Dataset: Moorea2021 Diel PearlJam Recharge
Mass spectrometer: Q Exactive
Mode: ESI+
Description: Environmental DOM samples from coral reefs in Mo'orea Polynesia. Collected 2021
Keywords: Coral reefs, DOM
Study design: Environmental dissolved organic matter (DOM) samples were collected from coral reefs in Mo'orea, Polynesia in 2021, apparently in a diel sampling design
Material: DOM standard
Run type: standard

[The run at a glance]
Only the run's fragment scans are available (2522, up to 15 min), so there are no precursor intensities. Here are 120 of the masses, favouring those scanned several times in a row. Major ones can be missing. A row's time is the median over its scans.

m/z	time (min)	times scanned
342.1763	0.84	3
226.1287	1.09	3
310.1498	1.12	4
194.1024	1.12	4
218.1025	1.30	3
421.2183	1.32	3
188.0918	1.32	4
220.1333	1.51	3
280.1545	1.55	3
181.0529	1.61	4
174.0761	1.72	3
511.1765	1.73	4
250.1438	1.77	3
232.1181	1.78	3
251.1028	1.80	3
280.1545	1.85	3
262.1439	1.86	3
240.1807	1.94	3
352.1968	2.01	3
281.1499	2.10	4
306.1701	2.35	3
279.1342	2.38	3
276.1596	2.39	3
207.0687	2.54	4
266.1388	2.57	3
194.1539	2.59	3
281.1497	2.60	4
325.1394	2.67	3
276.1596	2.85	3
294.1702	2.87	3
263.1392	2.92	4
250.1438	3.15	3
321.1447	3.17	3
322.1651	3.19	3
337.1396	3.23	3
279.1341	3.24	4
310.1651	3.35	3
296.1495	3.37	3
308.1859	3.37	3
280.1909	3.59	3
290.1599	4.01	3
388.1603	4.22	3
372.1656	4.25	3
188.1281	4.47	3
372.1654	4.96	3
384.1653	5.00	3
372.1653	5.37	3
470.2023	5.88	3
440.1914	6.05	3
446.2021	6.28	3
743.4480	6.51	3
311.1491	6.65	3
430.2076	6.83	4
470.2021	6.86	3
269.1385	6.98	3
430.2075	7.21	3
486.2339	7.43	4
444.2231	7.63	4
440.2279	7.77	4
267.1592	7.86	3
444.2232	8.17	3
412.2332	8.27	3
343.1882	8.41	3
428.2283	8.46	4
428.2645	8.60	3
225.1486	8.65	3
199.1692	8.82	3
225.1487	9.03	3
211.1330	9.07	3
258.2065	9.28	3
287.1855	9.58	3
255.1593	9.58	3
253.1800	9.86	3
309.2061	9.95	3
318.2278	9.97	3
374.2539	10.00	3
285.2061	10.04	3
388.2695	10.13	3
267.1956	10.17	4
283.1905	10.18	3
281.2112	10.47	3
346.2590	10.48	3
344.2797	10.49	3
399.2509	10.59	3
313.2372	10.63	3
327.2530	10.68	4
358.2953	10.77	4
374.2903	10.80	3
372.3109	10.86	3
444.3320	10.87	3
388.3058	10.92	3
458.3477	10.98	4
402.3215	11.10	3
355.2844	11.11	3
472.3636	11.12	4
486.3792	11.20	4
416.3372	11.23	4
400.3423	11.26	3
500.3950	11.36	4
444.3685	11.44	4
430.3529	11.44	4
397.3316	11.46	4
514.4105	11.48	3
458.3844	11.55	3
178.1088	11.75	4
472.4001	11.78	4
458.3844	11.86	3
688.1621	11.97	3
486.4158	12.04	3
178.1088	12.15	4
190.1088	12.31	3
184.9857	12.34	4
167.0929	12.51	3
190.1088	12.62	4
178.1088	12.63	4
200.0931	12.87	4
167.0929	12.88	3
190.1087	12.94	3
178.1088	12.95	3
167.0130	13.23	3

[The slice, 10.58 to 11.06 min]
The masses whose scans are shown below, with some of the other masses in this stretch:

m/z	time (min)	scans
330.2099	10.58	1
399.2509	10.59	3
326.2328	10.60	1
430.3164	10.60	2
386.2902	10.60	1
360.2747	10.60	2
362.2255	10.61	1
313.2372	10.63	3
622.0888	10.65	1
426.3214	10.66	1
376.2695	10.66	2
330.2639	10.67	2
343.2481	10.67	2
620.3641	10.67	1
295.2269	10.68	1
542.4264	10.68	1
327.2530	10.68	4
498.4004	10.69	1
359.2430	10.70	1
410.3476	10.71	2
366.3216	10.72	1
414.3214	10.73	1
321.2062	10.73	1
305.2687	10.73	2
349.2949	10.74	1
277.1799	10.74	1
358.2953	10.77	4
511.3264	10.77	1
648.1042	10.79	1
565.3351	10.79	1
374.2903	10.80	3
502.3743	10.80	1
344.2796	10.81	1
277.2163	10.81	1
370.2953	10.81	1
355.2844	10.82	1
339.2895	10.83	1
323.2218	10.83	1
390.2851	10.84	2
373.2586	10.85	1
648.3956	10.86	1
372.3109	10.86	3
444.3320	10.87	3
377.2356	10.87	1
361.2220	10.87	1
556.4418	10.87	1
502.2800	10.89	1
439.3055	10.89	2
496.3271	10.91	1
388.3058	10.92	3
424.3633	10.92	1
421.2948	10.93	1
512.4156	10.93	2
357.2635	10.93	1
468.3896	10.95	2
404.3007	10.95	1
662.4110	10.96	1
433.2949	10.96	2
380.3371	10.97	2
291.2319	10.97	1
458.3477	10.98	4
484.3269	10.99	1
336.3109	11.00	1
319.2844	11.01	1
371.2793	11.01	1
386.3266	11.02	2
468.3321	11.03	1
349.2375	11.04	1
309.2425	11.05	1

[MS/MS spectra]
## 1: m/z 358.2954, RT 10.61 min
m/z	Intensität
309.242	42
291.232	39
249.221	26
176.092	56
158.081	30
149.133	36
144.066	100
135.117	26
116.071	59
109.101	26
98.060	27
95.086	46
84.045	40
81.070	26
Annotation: Tentative composition C20H40NO4+.
Peak assignments:
- m/z 81.070 C6H9+
- m/z 95.086 C7H11+
- m/z 109.101 C8H13+
- m/z 135.117 C10H15+
- m/z 149.133 C11H17+
- m/z 158.081 C7H12NO3+
- m/z 176.092 C7H14NO4+
- m/z 249.221 C17H29O+
- m/z 291.232 C19H31O2+
- m/z 309.242 C19H33O3+

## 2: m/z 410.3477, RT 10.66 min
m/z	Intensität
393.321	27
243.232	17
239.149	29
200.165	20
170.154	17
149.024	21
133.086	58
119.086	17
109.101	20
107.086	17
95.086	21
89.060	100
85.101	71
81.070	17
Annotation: Ion C21H48NO6+, likely [M+NH4]+ of C21H44O6; structure open. Likely class: Organooxygen compounds.
Possible structures for C21H44O6 [M+NH4]+ (probability):
- 17% 2-[2-[2-[2-(2-undecoxyethoxy)ethoxy]ethoxy]ethoxy]ethanol, CCCCCCCCCCCOCCOCCOCCOCCOCCO
- 83% something else
Peak assignments:
- m/z 81.070 C6H9+
- m/z 85.101 C6H13+
- m/z 95.086 C7H11+
- m/z 107.086 C8H11+
- m/z 109.101 C8H13+
- m/z 119.086 C9H11+
- m/z 170.154 C10H20NO+
- m/z 200.165 C11H22NO2+
- m/z 239.149 C10H23O6+
- m/z 393.321 C21H45O6+ (loss of NH3)

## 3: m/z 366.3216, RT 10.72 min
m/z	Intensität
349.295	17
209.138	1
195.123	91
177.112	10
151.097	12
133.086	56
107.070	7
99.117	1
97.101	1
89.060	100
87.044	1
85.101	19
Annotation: Ion C19H44NO5+, likely [M+NH4]+ of C19H40O5; structure open.
Possible structures for C19H40O5 [M+NH4]+ (probability):
- 49% 2-[2-[2-(2-undecoxyethoxy)ethoxy]ethoxy]ethanol, CCCCCCCCCCCOCCOCCOCCOCCO
- 51% something else
Peak assignments:
- m/z 85.101 C6H13+
- m/z 107.070 C4H11O3+
- m/z 151.097 C6H15O4+
- m/z 195.123 C8H19O5+
- m/z 349.295 C19H41O5+ (loss of NH3)

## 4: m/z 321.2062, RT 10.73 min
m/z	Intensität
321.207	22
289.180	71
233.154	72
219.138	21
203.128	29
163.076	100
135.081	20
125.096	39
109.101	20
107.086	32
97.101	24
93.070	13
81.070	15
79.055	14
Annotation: Ion C19H29O4+, likely [M+H]+ of C19H28O4; structure open.
Peak assignments:
- m/z 79.055 C6H7+
- m/z 81.070 C6H9+
- m/z 93.070 C7H9+
- m/z 97.101 C7H13+
- m/z 107.086 C8H11+
- m/z 109.101 C8H13+
- m/z 125.096 C8H13O+
- m/z 135.081 C9H11O+
- m/z 163.076 C10H11O2+
- m/z 203.128 C10H19O4+
- m/z 219.138 C14H19O2+
- m/z 233.154 C15H21O2+ (loss of C4H8O2)
- m/z 289.180 C18H25O3+ (loss of CH4O)
- m/z 321.207 C19H29O4+ precursor

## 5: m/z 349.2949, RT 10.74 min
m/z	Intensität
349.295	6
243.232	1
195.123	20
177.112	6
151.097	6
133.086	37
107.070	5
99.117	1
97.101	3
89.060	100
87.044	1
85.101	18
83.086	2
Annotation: Elutes with scan 3, and the two masses fit one molecule, C19H40O5, as [M+NH4]+ there and [M+H]+ here. That would make the ion C19H41O5+.
Peak assignments:
- m/z 85.101 C6H13+
- m/z 107.070 C4H11O3+
- m/z 151.097 C6H15O4+
- m/z 195.123 C8H19O5+
- m/z 349.295 C19H41O5+ precursor

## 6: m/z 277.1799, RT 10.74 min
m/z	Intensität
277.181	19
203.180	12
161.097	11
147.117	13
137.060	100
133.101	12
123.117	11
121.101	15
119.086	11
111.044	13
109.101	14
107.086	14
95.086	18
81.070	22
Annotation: Ion formula C17H25O3+; adduct and structure open.
Peak assignments:
- m/z 81.070 C6H9+
- m/z 95.086 C7H11+
- m/z 107.086 C8H11+
- m/z 109.101 C8H13+
- m/z 111.044 C6H7O2+
- m/z 119.086 C9H11+
- m/z 121.101 C9H13+
- m/z 123.117 C9H15+
- m/z 133.101 C10H13+
- m/z 137.060 C8H9O2+
- m/z 147.117 C11H15+
- m/z 161.097 C11H13O+
- m/z 203.180 C15H23+ (loss of C2H2O3)
- m/z 277.181 C17H25O3+ precursor

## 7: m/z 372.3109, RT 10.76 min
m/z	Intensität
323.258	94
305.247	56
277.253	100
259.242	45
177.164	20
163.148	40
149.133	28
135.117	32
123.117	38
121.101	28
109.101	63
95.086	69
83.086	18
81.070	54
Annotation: Ion C21H42NO4+, likely [M+NH4]+ of C21H38O4; structure open.
Peak assignments:
- m/z 81.070 C6H9+
- m/z 83.086 C6H11+
- m/z 95.086 C7H11+
- m/z 109.101 C8H13+
- m/z 121.101 C9H13+
- m/z 123.117 C9H15+
- m/z 135.117 C10H15+
- m/z 149.133 C11H17+
- m/z 163.148 C12H19+
- m/z 177.164 C13H21+
- m/z 259.242 C19H31+
- m/z 277.253 C19H33O+
- m/z 305.247 C20H33O2+
- m/z 323.258 C20H35O3+

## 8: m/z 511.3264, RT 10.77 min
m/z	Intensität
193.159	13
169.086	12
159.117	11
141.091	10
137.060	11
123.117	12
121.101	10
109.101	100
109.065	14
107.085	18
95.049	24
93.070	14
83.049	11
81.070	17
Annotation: Ion formula C28H47O8+; adduct and structure open.
Peak assignments:
- m/z 81.070 C6H9+
- m/z 83.049 C5H7O+
- m/z 93.070 C7H9+
- m/z 95.049 C6H7O+
- m/z 107.085 C8H11+
- m/z 109.065 C7H9O+
- m/z 109.101 C8H13+
- m/z 121.101 C9H13+
- m/z 123.117 C9H15+
- m/z 137.060 C8H9O2+
- m/z 141.091 C8H13O2+
- m/z 159.117 C12H15+
- m/z 169.086 C9H13O3+
- m/z 193.159 C13H21O+

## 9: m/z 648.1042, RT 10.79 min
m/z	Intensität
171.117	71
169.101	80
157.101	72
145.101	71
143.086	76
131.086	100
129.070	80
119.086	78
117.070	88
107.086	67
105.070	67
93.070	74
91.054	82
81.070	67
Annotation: Candidate ion formulas, none certain: C24H26NO20+ 0.61. Under C24H26NO20+: fragments: 171.117 C13H15+, 169.101 C13H13+, 157.101 C12H13+, 145.101 C11H13+, 143.086 C11H11+, 131.086 C10H11+, 129.070 C10H9+, 119.086 C9H11+, 117.070 C9H9+, 107.086 C8H11+, 105.070 C8H9+, 93.070 C7H9+, 91.054 C7H7+, 81.070 C6H9+. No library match.

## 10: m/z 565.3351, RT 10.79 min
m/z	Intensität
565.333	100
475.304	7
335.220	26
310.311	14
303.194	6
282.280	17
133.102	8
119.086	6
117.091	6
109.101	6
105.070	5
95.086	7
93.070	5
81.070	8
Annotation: Ion C29H50NaO9+, likely [M+Na]+ of C29H50O9; structure open. Another ion of the same compound would help confirm this.
Peak assignments:
- m/z 81.070 C6H9+
- m/z 93.070 C7H9+
- m/z 95.086 C7H11+
- m/z 105.070 C8H9+
- m/z 109.101 C8H13+
- m/z 117.091 C6H13O2+
- m/z 119.086 C9H11+
- m/z 133.102 C10H13+
- m/z 303.194 C17H28NaO3+
- m/z 335.220 C18H32NaO4+
- m/z 475.304 C26H44NaO6+ (loss of C3H6O3)
- m/z 565.333 C29H50NaO9+ precursor

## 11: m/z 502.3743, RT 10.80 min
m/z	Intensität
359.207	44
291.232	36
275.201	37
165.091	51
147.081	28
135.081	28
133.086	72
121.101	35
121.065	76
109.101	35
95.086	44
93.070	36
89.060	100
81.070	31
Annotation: Ion formula C27H52NO7+; adduct and structure open.
Peak assignments:
- m/z 81.070 C6H9+
- m/z 93.070 C7H9+
- m/z 95.086 C7H11+
- m/z 109.101 C8H13+
- m/z 121.065 C8H9O+
- m/z 121.101 C9H13+
- m/z 135.081 C9H11O+
- m/z 147.081 C10H11O+
- m/z 165.091 C10H13O2+
- m/z 275.201 C18H27O2+
- m/z 359.207 C18H31O7+

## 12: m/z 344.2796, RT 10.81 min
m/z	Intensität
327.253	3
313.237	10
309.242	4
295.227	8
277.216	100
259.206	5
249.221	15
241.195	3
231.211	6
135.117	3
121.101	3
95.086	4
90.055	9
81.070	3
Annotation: Ion formula C19H38NO4+; adduct and structure open.
Peak assignments:
- m/z 231.211 C17H27+
- m/z 249.221 C17H29O+
- m/z 259.206 C18H27O+
- m/z 277.216 C18H29O2+
- m/z 295.227 C18H31O3+
- m/z 309.242 C19H33O3+ (loss of H2O + NH3)
- m/z 313.237 C18H33O4+ (loss of CH5N)

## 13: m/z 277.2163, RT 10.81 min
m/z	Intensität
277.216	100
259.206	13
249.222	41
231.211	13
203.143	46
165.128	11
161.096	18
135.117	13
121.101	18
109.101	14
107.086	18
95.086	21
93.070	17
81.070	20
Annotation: Ion formula C18H29O2+; adduct and structure open. May be an in-source fragment.
Peak assignments:
- m/z 81.070 C6H9+
- m/z 93.070 C7H9+
- m/z 95.086 C7H11+
- m/z 107.086 C8H11+
- m/z 109.101 C8H13+
- m/z 121.101 C9H13+
- m/z 135.117 C10H15+
- m/z 161.096 C11H13O+
- m/z 165.128 C11H17O+
- m/z 203.143 C14H19O+ (loss of C4H10O)
- m/z 231.211 C17H27+ (loss of CH2O2)
- m/z 249.222 C17H29O+ (loss of CO)
- m/z 259.206 C18H27O+ (loss of H2O)
- m/z 277.216 C18H29O2+ precursor

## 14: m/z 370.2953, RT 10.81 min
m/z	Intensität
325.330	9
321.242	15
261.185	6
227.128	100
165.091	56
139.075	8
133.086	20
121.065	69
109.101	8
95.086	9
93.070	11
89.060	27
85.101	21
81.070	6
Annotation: Ion C21H40NO4+, likely [M+NH4]+ of C21H36O4; structure open. Likely class: Phenol ethers.
Possible structures for C21H36O4 [M+NH4]+ (probability):
- 29% CCCCCCC(C)(C)c1ccc(OCCOCCOCCO)cc1
- 71% something else
Peak assignments:
- m/z 81.070 C6H9+
- m/z 85.101 C6H13+
- m/z 93.070 C7H9+
- m/z 95.086 C7H11+
- m/z 109.101 C8H13+
- m/z 121.065 C8H9O+
- m/z 139.075 C8H11O2+
- m/z 165.091 C10H13O2+
- m/z 227.128 C12H19O4+
- m/z 321.242 C20H33O3+

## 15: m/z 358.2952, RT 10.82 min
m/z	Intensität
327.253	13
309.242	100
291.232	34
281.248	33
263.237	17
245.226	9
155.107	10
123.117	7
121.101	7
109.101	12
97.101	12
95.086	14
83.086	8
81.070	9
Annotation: Ion formula C20H40NO4+; adduct and structure open.
Peak assignments:
- m/z 81.070 C6H9+
- m/z 83.086 C6H11+
- m/z 95.086 C7H11+
- m/z 97.101 C7H13+
- m/z 109.101 C8H13+
- m/z 121.101 C9H13+
- m/z 123.117 C9H15+
- m/z 155.107 C9H15O2+
- m/z 245.226 C18H29+
- m/z 263.237 C18H31O+
- m/z 281.248 C18H33O2+ (loss of C2H7NO2)
- m/z 291.232 C19H31O2+
- m/z 309.242 C19H33O3+
- m/z 327.253 C19H35O4+ (loss of CH5N)

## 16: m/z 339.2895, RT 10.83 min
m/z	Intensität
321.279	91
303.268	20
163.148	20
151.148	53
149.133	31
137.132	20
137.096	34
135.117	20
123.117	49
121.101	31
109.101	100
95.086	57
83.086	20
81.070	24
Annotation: Ion formula C21H39O3+; adduct and structure open.
Peak assignments:
- m/z 81.070 C6H9+
- m/z 83.086 C6H11+
- m/z 95.086 C7H11+
- m/z 109.101 C8H13+
- m/z 121.101 C9H13+
- m/z 123.117 C9H15+
- m/z 135.117 C10H15+
- m/z 137.096 C9H13O+
- m/z 137.132 C10H17+
- m/z 149.133 C11H17+
- m/z 151.148 C11H19+
- m/z 163.148 C12H19+
- m/z 303.268 C21H35O+ (loss of 2 H2O)
- m/z 321.279 C21H37O2+ (loss of H2O)

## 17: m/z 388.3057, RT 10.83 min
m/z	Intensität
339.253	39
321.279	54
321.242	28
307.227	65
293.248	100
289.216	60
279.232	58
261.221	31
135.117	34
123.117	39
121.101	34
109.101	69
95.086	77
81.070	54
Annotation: Ion C21H42NO5+, likely [M+NH4]+ of C21H38O5; structure open.
Peak assignments:
- m/z 81.070 C6H9+
- m/z 95.086 C7H11+
- m/z 109.101 C8H13+
- m/z 121.101 C9H13+
- m/z 123.117 C9H15+
- m/z 135.117 C10H15+
- m/z 261.221 C18H29O+
- m/z 279.232 C18H31O2+
- m/z 289.216 C19H29O2+
- m/z 293.248 C19H33O2+
- m/z 307.227 C19H31O3+
- m/z 321.242 C20H33O3+
- m/z 339.253 C20H35O4+

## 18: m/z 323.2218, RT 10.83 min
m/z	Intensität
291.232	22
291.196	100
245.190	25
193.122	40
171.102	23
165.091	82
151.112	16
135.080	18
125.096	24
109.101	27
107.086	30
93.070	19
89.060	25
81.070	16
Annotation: Ion formula C19H31O4+; adduct and structure open.
Peak assignments:
- m/z 81.070 C6H9+
- m/z 93.070 C7H9+
- m/z 107.086 C8H11+
- m/z 109.101 C8H13+
- m/z 125.096 C8H13O+
- m/z 135.080 C9H11O+
- m/z 151.112 C10H15O+
- m/z 165.091 C10H13O2+
- m/z 171.102 C9H15O3+
- m/z 193.122 C12H17O2+
- m/z 245.190 C17H25O+ (loss of C2H6O3)
- m/z 291.196 C18H27O3+ (loss of CH4O)

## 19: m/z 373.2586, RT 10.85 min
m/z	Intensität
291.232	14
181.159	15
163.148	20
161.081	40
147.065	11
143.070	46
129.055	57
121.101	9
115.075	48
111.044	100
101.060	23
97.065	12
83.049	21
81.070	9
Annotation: Ion C20H37O6+, likely [M+H]+ of C20H36O6; structure open. Likely class: Fatty Acyls.
Peak assignments:
- m/z 81.070 C6H9+
- m/z 83.049 C5H7O+
- m/z 97.065 C6H9O+
- m/z 101.060 C5H9O2+
- m/z 111.044 C6H7O2+
- m/z 115.075 C6H11O2+
- m/z 121.101 C9H13+
- m/z 129.055 C6H9O3+
- m/z 143.070 C7H11O3+
- m/z 147.065 C6H11O4+
- m/z 161.081 C7H13O4+
- m/z 163.148 C12H19+
- m/z 181.159 C12H21O+
- m/z 291.232 C19H31O2+

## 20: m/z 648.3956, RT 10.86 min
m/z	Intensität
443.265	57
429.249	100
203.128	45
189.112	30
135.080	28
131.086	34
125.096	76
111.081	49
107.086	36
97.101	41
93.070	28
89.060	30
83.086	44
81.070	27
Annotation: Ion C32H58NO12+, likely [M+NH4]+ of C32H54O12; structure open.
Peak assignments:
- m/z 81.070 C6H9+
- m/z 83.086 C6H11+
- m/z 89.060 C4H9O2+
- m/z 93.070 C7H9+
- m/z 97.101 C7H13+
- m/z 107.086 C8H11+
- m/z 111.081 C7H11O+
- m/z 125.096 C8H13O+
- m/z 131.086 C10H11+
- m/z 135.080 C9H11O+
- m/z 189.112 C9H17O4+
- m/z 203.128 C10H19O4+
- m/z 429.249 C22H37O8+
- m/z 443.265 C23H39O8+

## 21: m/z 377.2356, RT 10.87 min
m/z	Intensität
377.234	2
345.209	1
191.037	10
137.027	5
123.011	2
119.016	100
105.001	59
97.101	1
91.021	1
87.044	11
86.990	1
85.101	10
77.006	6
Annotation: Ion C19H37O5S+, likely [M+H]+ of C19H36O5S; structure open.
Peak assignments:
- m/z 77.006 C2H5OS+
- m/z 85.101 C6H13+
- m/z 87.044 C4H7O2+
- m/z 105.001 C3H5O2S+
- m/z 119.016 C4H7O2S+
- m/z 137.027 C4H9O3S+
- m/z 191.037 C7H11O4S+
- m/z 377.234 C19H37O5S+ precursor

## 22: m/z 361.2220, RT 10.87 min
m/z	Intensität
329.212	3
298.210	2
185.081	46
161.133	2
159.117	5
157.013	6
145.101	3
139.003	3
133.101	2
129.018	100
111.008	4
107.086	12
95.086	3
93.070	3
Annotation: [M+H]+ of C18H32O7: Tributyl citrate, CCCCOC(=O)CC(O)(CC(=O)OCCCC)C(=O)OCCCC, or an isomer much like it.
Possible structures for C18H32O7 [M+H]+ (probability):
- 29% Tributyl citrate, CCCCOC(=O)CC(O)(CC(=O)OCCCC)C(=O)OCCCC
- 4% tris(2-methylpropyl) 2-hydroxypropane-1,2,3-tricarboxylate, CC(C)COC(=O)CC(O)(CC(=O)OCC(C)C)C(=O)OCC(C)C
- 67% something else
Peak assignments:
- m/z 107.086 C8H11+
- m/z 111.008 C5H3O3+
- m/z 129.018 C5H5O4+
- m/z 157.013 C6H5O5+
- m/z 159.117 C12H15+
- m/z 185.081 C9H13O4+

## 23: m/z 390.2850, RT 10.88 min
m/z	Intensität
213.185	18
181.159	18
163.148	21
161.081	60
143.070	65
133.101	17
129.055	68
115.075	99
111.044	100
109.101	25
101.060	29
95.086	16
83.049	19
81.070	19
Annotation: Appears at about the same time as scan 19, and together they fit one molecule, C20H36O6, as [M+H]+ there and [M+NH4]+ here. The ion is then C20H40NO6+.
Peak assignments:
- m/z 81.070 C6H9+
- m/z 83.049 C5H7O+
- m/z 95.086 C7H11+
- m/z 101.060 C5H9O2+
- m/z 109.101 C8H13+
- m/z 111.044 C6H7O2+
- m/z 115.075 C6H11O2+
- m/z 129.055 C6H9O3+
- m/z 133.101 C10H13+
- m/z 143.070 C7H11O3+
- m/z 161.081 C7H13O4+
- m/z 163.148 C12H19+
- m/z 181.159 C12H21O+
- m/z 213.185 C13H25O2+

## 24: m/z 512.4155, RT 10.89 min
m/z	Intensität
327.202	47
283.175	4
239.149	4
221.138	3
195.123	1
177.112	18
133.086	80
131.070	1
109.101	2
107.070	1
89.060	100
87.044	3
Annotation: Ion C26H58NO8+, likely [M+NH4]+ of C26H54O8; structure open.
Peak assignments:
- m/z 89.060 C4H9O2+
- m/z 133.086 C6H13O3+
- m/z 177.112 C8H17O4+
- m/z 239.149 C10H23O6+
- m/z 327.202 C14H31O8+

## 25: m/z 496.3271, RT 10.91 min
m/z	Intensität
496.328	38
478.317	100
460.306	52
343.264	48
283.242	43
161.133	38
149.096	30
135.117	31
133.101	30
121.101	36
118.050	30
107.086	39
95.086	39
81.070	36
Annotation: Ion formula C27H46NO7+; adduct and structure open.
Peak assignments:
- m/z 81.070 C6H9+
- m/z 95.086 C7H11+
- m/z 107.086 C8H11+
- m/z 118.050 C4H8NO3+
- m/z 121.101 C9H13+
- m/z 133.101 C10H13+
- m/z 135.117 C10H15+
- m/z 149.096 C10H13O+
- m/z 161.133 C12H17+
- m/z 283.242 C21H31+
- m/z 343.264 C23H35O2+
- m/z 460.306 C27H42NO5+ (loss of 2 H2O)
- m/z 478.317 C27H44NO6+ (loss of H2O)
- m/z 496.328 C27H46NO7+ precursor

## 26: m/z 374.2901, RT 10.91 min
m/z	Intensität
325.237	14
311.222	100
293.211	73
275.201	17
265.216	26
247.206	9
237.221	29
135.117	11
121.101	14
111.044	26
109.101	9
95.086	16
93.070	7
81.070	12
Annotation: Ion formula C20H40NO5+; adduct and structure open.
Peak assignments:
- m/z 81.070 C6H9+
- m/z 93.070 C7H9+
- m/z 95.086 C7H11+
- m/z 109.101 C8H13+
- m/z 111.044 C6H7O2+
- m/z 121.101 C9H13+
- m/z 135.117 C10H15+
- m/z 237.221 C16H29O+
- m/z 247.206 C17H27O+
- m/z 265.216 C17H29O2+
- m/z 275.201 C18H27O2+
- m/z 293.211 C18H29O3+
- m/z 311.222 C18H31O4+
- m/z 325.237 C19H33O4+

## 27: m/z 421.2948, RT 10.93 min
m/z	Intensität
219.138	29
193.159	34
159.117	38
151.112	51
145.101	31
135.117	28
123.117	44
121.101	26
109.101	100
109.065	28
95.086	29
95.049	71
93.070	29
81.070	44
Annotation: Ion formula C25H41O5+; adduct and structure open.
Peak assignments:
- m/z 81.070 C6H9+
- m/z 93.070 C7H9+
- m/z 95.049 C6H7O+
- m/z 95.086 C7H11+
- m/z 109.065 C7H9O+
- m/z 109.101 C8H13+
- m/z 121.101 C9H13+
- m/z 123.117 C9H15+
- m/z 135.117 C10H15+
- m/z 145.101 C11H13+
- m/z 151.112 C10H15O+
- m/z 159.117 C12H15+
- m/z 193.159 C13H21O+
- m/z 219.138 C14H19O2+

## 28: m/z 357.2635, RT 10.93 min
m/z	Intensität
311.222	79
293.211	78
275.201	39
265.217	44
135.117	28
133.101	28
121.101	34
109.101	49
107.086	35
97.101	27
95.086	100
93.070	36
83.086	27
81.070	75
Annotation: Ion C20H37O5+, likely [M+H]+ of C20H36O5; structure open.
Peak assignments:
- m/z 81.070 C6H9+
- m/z 83.086 C6H11+
- m/z 93.070 C7H9+
- m/z 95.086 C7H11+
- m/z 97.101 C7H13+
- m/z 107.086 C8H11+
- m/z 109.101 C8H13+
- m/z 121.101 C9H13+
- m/z 133.101 C10H13+
- m/z 135.117 C10H15+
- m/z 265.217 C17H29O2+ (loss of C3H8O3)
- m/z 275.201 C18H27O2+
- m/z 293.211 C18H29O3+
- m/z 311.222 C18H31O4+ (loss of C2H6O)

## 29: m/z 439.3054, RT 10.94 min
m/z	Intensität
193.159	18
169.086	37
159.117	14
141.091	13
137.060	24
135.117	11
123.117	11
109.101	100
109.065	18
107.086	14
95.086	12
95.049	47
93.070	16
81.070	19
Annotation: Ion C25H43O6+, likely [M+H]+ of C25H42O6; structure open.
Peak assignments:
- m/z 81.070 C6H9+
- m/z 93.070 C7H9+
- m/z 95.049 C6H7O+
- m/z 95.086 C7H11+
- m/z 107.086 C8H11+
- m/z 109.065 C7H9O+
- m/z 109.101 C8H13+
- m/z 123.117 C9H15+
- m/z 135.117 C10H15+
- m/z 137.060 C8H9O2+
- m/z 141.091 C8H13O2+
- m/z 159.117 C12H15+
- m/z 169.086 C9H13O3+
- m/z 193.159 C13H21O+

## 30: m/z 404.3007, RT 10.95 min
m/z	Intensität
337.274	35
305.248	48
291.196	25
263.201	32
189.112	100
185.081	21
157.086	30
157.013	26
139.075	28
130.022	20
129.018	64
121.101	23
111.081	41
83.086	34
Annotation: Ion C21H42NO6+, likely [M+NH4]+ of C21H38O6; structure open.
Peak assignments:
- m/z 83.086 C6H11+
- m/z 111.081 C7H11O+
- m/z 121.101 C9H13+
- m/z 129.018 C5H5O4+
- m/z 139.075 C8H11O2+
- m/z 157.013 C6H5O5+
- m/z 157.086 C8H13O3+
- m/z 185.081 C9H13O4+
- m/z 189.112 C9H17O4+
- m/z 291.196 C18H27O3+
- m/z 305.248 C20H33O2+

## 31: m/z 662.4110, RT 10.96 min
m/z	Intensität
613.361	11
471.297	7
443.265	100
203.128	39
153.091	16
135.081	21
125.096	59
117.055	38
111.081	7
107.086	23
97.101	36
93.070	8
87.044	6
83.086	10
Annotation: Ion C33H60NO12+, likely [M+NH4]+ of C33H56O12; structure open.
Possible structures for C33H56O12 [M+NH4]+ (probability):
- 17% COC(=O)CCCCCCCC(=O)OCC(COC(=O)CCCCCCCC(=O)OC)OC(=O)CCCCCCCC(=O)OC (in silico)
- 83% something else
Peak assignments:
- m/z 83.086 C6H11+
- m/z 87.044 C4H7O2+
- m/z 93.070 C7H9+
- m/z 97.101 C7H13+
- m/z 107.086 C8H11+
- m/z 111.081 C7H11O+
- m/z 117.055 C5H9O3+
- m/z 125.096 C8H13O+
- m/z 135.081 C9H11O+
- m/z 153.091 C9H13O2+
- m/z 203.128 C10H19O4+
- m/z 443.265 C23H39O8+
- m/z 471.297 C25H43O8+
- m/z 613.361 C32H53O11+

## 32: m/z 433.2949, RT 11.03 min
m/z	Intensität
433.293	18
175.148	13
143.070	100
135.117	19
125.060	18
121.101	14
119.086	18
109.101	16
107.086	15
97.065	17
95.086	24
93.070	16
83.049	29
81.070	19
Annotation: Ion formula C26H41O5+; adduct and structure open.
Peak assignments:
- m/z 81.070 C6H9+
- m/z 83.049 C5H7O+
- m/z 93.070 C7H9+
- m/z 95.086 C7H11+
- m/z 97.065 C6H9O+
- m/z 107.086 C8H11+
- m/z 109.101 C8H13+
- m/z 119.086 C9H11+
- m/z 121.101 C9H13+
- m/z 125.060 C7H9O2+
- m/z 135.117 C10H15+
- m/z 143.070 C7H11O3+
- m/z 175.148 C13H19+
- m/z 433.293 C26H41O5+ precursor

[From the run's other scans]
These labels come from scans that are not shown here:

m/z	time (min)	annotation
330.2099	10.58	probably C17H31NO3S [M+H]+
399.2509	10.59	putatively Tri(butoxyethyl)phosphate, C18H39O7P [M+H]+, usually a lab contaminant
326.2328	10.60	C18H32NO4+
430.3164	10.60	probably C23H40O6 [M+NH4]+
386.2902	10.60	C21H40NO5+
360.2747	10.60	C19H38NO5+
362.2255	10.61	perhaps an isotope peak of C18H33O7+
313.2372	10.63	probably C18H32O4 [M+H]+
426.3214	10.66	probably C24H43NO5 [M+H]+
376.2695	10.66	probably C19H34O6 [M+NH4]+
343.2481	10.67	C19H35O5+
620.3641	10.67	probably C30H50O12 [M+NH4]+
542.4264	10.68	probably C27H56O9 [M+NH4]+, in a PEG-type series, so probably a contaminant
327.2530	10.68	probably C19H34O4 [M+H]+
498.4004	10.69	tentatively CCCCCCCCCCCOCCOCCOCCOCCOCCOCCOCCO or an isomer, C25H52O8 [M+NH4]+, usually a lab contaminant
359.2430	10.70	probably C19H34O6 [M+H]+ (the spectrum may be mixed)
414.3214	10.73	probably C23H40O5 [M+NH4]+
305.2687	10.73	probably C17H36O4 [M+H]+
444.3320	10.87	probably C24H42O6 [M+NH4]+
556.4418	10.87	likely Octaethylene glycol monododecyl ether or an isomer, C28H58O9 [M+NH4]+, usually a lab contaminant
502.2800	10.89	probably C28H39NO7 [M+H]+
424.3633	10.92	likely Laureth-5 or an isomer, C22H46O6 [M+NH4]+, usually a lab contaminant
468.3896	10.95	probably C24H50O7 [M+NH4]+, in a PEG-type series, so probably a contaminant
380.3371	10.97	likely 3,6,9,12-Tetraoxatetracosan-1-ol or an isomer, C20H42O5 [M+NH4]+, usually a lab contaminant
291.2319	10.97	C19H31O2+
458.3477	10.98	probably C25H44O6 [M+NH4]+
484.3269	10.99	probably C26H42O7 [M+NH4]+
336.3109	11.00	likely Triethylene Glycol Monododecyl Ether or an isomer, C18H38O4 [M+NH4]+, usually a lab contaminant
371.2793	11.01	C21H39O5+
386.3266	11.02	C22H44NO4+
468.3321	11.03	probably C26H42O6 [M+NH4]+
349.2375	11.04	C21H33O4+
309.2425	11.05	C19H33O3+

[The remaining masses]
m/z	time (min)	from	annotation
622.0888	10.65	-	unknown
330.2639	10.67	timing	probably [M+NH4]+ of the molecule that gives 313.2372 (C18H32O4)
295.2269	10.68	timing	probably [M+H-H2O]+ of the molecule that gives 313.2372 (C18H32O4)
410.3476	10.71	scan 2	probably C21H44O6 [M+NH4]+, in a PEG-type series, so probably a contaminant
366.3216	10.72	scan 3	probably C19H40O5 [M+NH4]+, in a PEG-type series, so probably a contaminant
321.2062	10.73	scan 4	probably C19H28O4 [M+H]+
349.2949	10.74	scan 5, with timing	probably [M+H]+ of the molecule that gives 366.3216 (C19H40O5), in a PEG-type series, so probably a contaminant
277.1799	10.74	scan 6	C17H25O3+
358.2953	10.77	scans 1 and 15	tentatively C20H40NO4+
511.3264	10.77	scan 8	C28H47O8+
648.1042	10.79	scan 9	unknown
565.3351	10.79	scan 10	probably C29H50O9 [M+Na]+
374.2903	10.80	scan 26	C20H40NO5+, in a PEG-type series, so probably a contaminant
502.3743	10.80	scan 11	C27H52NO7+
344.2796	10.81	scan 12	C19H38NO4+
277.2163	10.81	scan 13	C18H29O2+
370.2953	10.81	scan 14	probably C21H36O4 [M+NH4]+
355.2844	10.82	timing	probably [M+H]+ of the molecule that gives 372.3109 (C21H38O4)
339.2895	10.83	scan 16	C21H39O3+
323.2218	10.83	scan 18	C19H31O4+
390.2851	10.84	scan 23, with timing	probably [M+NH4]+ of the molecule that gives 373.2586 (C20H36O6)
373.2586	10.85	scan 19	probably C20H36O6 [M+H]+
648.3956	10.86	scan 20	probably C32H54O12 [M+NH4]+
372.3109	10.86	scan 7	probably C21H38O4 [M+NH4]+
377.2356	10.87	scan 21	probably C19H36O5S [M+H]+
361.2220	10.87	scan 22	Tributyl citrate or an isomer, C18H32O7 [M+H]+, usually a lab contaminant
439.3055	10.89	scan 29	probably C25H42O6 [M+H]+
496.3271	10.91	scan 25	C27H46NO7+
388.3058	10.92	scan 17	probably C21H38O5 [M+NH4]+
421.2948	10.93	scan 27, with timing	probably [M+H-H2O]+ of the molecule that gives 439.3055 (C25H42O6)
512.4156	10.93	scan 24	probably C26H54O8 [M+NH4]+, in a PEG-type series, so probably a contaminant
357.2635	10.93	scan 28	probably C20H36O5 [M+H]+
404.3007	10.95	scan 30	probably C21H38O6 [M+NH4]+
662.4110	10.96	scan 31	probably C33H56O12 [M+NH4]+
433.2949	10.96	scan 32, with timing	probably [M+H-H2O]+ of the molecule that gives 468.3321 (C26H42O6)
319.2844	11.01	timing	probably [M+H]+ of the molecule that gives 336.3109 (likely Triethylene Glycol Monododecyl Ether or an isomer), usually a lab contaminant

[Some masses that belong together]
- At 10.63 min, 3 masses probably come from one molecule, C18H32O4: 313.2372 [M+H]+, 330.2639 [M+NH4]+ and 295.2269 [M+H-H2O]+.
- At 10.72 min, 2 masses probably come from one molecule, C19H40O5, in a PEG-type series, so probably a contaminant: 366.3216 [M+NH4]+ and 349.2949 [M+H]+.
- At 10.85 min, 2 masses probably come from one molecule, C20H36O6: 373.2586 [M+H]+ and 390.2851 [M+NH4]+.
- At 10.86 min, 2 masses probably come from one molecule, C21H38O4: 372.3109 [M+NH4]+ and 355.2844 [M+H]+.
- At 10.89 min, 2 masses probably come from one molecule, C25H42O6: 439.3055 [M+H]+ and 421.2948 [M+H-H2O]+.
- At 11.00 min, 2 masses probably come from one molecule, likely Triethylene Glycol Monododecyl Ether or an isomer (C18H38O4), usually a lab contaminant: 336.3109 [M+NH4]+ and 319.2844 [M+H]+.
- At 11.03 min, 2 masses probably come from one molecule, C26H42O6: 468.3321 [M+NH4]+ and 433.2949 [M+H-H2O]+.